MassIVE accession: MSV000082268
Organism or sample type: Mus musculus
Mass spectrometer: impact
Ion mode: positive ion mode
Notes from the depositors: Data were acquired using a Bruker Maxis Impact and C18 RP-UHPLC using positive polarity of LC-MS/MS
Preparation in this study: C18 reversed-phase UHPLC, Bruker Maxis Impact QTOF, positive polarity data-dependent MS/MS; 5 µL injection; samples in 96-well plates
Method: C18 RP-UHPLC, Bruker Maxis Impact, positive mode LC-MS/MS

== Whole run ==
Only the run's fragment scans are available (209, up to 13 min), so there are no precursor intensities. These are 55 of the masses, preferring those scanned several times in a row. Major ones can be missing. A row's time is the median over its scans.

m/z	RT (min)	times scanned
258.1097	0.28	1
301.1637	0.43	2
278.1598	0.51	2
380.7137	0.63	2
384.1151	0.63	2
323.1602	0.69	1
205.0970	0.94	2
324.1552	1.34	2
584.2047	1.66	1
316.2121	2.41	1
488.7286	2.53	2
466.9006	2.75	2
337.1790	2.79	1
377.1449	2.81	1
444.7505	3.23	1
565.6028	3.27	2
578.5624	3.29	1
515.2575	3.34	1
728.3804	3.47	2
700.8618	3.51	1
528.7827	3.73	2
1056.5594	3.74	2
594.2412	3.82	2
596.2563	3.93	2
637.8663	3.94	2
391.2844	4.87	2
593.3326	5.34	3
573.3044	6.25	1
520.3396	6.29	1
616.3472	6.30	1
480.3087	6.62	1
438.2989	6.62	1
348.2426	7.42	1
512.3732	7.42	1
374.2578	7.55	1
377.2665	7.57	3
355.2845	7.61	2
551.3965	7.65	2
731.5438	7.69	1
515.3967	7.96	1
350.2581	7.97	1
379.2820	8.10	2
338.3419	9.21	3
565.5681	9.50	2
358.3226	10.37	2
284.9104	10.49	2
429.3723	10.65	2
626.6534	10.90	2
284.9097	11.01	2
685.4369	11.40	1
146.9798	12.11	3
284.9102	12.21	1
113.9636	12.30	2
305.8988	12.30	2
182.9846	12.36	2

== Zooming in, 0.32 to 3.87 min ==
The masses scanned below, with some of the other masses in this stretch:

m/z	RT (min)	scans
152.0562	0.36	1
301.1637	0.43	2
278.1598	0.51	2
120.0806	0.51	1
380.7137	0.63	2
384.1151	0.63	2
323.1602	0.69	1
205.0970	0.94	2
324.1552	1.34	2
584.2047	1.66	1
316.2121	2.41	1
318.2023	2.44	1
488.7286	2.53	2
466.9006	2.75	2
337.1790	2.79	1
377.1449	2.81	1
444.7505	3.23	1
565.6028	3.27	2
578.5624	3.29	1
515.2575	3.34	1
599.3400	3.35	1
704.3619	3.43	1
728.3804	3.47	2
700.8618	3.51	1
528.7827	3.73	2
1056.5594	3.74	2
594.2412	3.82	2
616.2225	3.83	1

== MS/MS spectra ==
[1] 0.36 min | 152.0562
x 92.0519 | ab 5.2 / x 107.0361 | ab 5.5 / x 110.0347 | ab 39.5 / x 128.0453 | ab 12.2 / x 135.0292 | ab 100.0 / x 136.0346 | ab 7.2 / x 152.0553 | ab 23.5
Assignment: The ion is C5H6N5O+. Class: Imidazopyrimidines.
Assigned peaks:
- 107.0361 = C4H3N4+
- 110.0347 = C4H4N3O+
- 135.0292 = C5H3N4O+
- 152.0553 = C5H6N5O+ (precursor)

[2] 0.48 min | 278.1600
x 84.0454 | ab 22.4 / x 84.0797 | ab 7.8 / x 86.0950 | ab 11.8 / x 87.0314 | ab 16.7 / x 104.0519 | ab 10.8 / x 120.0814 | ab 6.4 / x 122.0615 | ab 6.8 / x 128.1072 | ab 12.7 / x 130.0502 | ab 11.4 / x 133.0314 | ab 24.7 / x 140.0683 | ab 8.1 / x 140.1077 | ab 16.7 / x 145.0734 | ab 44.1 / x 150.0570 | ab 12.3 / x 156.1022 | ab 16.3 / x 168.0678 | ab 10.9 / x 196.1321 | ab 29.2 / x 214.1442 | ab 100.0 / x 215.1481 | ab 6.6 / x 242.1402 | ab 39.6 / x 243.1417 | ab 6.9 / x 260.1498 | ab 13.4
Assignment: Ion C12H24NO6+, likely [M+H]+ of C12H23NO6; structure open.
Assigned peaks:
- 120.0814 = C8H10N+
- 128.1072 = C7H14NO+
- 130.0502 = C5H8NO3+
- 140.1077 = C8H14NO+
- 156.1022 = C8H14NO2+
- 196.1321 = C11H18NO2+
- 214.1442 = C11H20NO3+
- 260.1498 = C12H22NO5+

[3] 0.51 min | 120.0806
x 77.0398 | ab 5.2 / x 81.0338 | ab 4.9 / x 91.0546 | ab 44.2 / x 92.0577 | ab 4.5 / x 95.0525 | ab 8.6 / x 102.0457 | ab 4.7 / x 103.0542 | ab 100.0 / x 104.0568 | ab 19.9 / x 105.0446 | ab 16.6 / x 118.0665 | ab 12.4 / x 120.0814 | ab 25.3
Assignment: The ion is C8H10N+.
Assigned peaks:
- 91.0546 = C7H7+
- 103.0542 = C8H7+
- 120.0814 = C8H10N+ (precursor)

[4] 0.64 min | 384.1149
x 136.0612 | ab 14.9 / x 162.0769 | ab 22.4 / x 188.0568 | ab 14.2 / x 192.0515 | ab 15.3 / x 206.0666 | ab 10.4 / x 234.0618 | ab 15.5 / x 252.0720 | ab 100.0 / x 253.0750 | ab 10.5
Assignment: S-N6-succinyladenosine, C14H17N5O8, [M+H]+, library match (level 2). SMILES OC1C(CO)OC(n2cnc3c(NC(CC(=O)O)C(=O)O)ncnc32)C1O. Class: Purine nucleosides.
Assigned peaks:
- 188.0568 = C8H6N5O+
- 192.0515 = C7H6N5O2+
- 252.0720 = C9H10N5O4+ (piece *n1cnc2c(NC(CC(=O)O)C(=O)O)ncnc21)

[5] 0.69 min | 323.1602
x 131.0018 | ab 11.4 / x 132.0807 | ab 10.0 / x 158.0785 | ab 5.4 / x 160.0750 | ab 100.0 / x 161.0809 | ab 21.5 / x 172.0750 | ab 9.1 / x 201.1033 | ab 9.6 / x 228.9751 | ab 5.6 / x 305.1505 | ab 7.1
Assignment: Ion formula probably C16H23N2O5+.
Assigned peaks:
- 132.0807 = C9H10N+
- 160.0750 = C10H10NO+
- 172.0750 = C11H10NO+
- 201.1033 = C12H13N2O+
- 305.1505 = C16H21N2O4+

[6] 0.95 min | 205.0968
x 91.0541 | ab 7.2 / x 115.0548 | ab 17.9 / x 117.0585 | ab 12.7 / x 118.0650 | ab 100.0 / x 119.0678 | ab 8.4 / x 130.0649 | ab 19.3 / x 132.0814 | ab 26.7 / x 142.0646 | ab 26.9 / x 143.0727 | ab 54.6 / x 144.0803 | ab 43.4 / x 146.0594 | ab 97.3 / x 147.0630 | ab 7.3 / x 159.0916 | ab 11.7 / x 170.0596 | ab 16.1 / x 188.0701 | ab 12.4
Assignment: Tryptophan, C11H12N2O2, [M+H]+, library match (level 2). SMILES C(=O)(O)C(N)Cc1c[nH]c2ccccc12.
Assigned peaks:
- 91.0541 = C7H7+
- 115.0548 = C9H7+
- 118.0650 = C8H8N+ (piece *c1c[nH]c2ccccc12)
- 130.0649 = C9H8N+ indolylmethyl (quinolinium)
- 132.0814 = C9H10N+ (piece *Cc1c[nH]c2ccccc12)
- 142.0646 = C10H8N+
- 143.0727 = C10H9N+•
- 144.0803 = C10H10N+
- 146.0594 = C9H8NO+
- 159.0916 = C10H11N2+ tryptophan immonium
- 170.0596 = C11H8NO+
- 188.0701 = C11H10NO2+

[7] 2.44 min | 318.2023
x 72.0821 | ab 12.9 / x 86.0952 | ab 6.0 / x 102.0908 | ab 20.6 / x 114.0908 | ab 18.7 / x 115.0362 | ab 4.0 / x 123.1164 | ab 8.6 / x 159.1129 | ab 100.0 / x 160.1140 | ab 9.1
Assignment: Ion C14H28N3O5+, likely [M+H]+ of C14H27N3O5; structure open. Class: Carboxylic acids and derivatives.
Structure candidates for C14H27N3O5 [M+H]+, most likely first:
- 14% Ser-Val-Leu, CC(C)CC(NC(=O)C(NC(=O)C(N)CO)C(C)C)C(=O)O
- 7% Ser-Val-Ile, CCC(C)C(NC(=O)C(NC(=O)C(N)CO)C(C)C)C(=O)O
- 79% none of these
Assigned peaks:
- 102.0908 = C5H12NO+
- 114.0908 = C6H12NO+
- 123.1164 = C9H15+
- 159.1129 = C7H15N2O2+

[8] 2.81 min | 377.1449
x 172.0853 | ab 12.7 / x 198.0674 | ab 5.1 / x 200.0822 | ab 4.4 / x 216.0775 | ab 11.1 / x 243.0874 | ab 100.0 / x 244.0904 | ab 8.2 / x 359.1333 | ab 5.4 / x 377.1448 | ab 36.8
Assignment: Neutral formula C17H20N4O6 ([M+H]+); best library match Riboflavin, SMILES Cc1cc2nc3c(=O)[nH]c(=O)nc-3n(CC(O)C(O)C(O)CO)c2cc1C.
Assigned peaks:
- 200.0822 = C11H10N3O+
- 359.1333 = C17H19N4O5+
- 377.1448 = C17H21N4O6+ (precursor)

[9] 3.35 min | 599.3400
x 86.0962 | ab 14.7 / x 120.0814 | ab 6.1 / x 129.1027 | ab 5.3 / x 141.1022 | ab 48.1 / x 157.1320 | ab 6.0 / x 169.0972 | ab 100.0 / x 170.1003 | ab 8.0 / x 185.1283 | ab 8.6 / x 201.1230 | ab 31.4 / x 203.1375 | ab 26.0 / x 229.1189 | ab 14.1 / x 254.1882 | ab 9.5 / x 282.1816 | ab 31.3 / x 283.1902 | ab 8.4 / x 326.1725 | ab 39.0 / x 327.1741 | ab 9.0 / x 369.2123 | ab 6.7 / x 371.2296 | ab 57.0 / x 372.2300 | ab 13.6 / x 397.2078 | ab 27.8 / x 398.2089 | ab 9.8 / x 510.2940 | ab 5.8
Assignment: Ion C27H47N6O9+, likely [M+H]+ of C27H46N6O9; structure open. Class: Polypeptides.
Assigned peaks:
- 86.0962 = C5H12N+
- 120.0814 = C8H10N+
- 129.1027 = C6H13N2O+
- 141.1022 = C7H13N2O+
- 169.0972 = C8H13N2O2+
- 185.1283 = C9H17N2O2+
- 201.1230 = C9H17N2O3+
- 282.1816 = C14H24N3O3+
- 371.2296 = C17H31N4O5+
- 397.2078 = C18H29N4O6+
- 510.2940 = C24H40N5O7+

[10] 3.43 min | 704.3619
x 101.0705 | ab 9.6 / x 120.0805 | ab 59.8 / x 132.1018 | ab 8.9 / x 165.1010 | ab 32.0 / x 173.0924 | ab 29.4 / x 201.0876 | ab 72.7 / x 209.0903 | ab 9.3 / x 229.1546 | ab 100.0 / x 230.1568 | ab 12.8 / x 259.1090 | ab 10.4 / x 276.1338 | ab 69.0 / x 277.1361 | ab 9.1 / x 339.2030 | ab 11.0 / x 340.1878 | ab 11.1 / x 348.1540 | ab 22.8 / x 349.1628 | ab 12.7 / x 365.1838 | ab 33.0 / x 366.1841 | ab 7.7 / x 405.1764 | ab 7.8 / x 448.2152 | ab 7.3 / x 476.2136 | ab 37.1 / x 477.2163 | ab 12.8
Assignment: Ion C33H50N7O10+, likely [M+H]+ of C33H49N7O10; structure open.
Assigned peaks:
- 101.0705 = C4H9N2O+
- 120.0805 = C8H10N+
- 132.1018 = C6H14NO2+
- 165.1010 = C7H11N5+•
- 173.0924 = C7H13N2O3+
- 229.1546 = C11H21N2O3+
- 259.1090 = C14H15N2O3+
- 276.1338 = C14H18N3O3+
- 366.1841 = C26H24NO+
- 476.2136 = C22H30N5O7+

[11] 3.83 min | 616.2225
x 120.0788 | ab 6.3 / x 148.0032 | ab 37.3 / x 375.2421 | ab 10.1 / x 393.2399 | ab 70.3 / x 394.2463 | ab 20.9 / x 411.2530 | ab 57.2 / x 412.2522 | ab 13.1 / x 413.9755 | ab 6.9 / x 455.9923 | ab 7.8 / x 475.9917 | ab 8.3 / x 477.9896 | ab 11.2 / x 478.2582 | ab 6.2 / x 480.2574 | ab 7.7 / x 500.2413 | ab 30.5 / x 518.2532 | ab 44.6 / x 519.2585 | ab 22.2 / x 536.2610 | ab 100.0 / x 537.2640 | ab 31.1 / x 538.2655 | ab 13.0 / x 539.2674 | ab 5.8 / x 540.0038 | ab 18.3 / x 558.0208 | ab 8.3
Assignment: Ion C26H43NNaO10S2+, likely [M+Na]+ of C26H43NO10S2; structure open. Class: Steroids and steroid derivatives.
Assigned peaks:
- 120.0788 = C6H11NNa+
- 394.2463 = C19H40NO3S2+
- 411.2530 = C21H40NaO4S+
- 478.2582 = C24H41NNaO5S+
- 518.2532 = C26H41NNaO6S+
- 536.2610 = C26H41NaO10+•

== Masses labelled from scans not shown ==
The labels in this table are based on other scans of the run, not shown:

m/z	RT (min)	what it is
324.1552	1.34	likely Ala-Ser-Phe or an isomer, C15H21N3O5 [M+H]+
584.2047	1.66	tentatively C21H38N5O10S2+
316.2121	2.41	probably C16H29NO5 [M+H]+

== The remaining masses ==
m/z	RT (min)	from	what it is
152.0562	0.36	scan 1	C5H6N5O+
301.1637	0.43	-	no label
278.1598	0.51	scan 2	probably C12H23NO6 [M+H]+
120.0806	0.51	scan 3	C8H10N+
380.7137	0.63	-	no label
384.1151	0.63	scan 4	putatively S-N6-succinyladenosine, C14H17N5O8 [M+H]+
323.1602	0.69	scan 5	tentatively C16H23N2O5+
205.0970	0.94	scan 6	putatively Tryptophan, C11H12N2O2 [M+H]+
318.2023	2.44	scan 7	probably C14H27N3O5 [M+H]+
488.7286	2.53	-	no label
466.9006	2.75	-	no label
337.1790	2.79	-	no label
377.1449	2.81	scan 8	putatively Riboflavin, C17H20N4O6 [M+H]+
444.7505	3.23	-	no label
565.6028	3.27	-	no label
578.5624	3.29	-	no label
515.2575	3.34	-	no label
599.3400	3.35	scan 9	probably C27H46N6O9 [M+H]+
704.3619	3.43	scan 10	probably C33H49N7O10 [M+H]+
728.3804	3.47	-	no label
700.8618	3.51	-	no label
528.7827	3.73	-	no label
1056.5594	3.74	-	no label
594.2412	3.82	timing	probably [M+H]+ of the molecule that gives 616.2225 (C26H43NO10S2)
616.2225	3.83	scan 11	probably C26H43NO10S2 [M+Na]+

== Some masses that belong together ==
- At 3.83 min, 2 masses probably come from one molecule, C26H43NO10S2: 616.2225 [M+Na]+ and 594.2412 [M+H]+.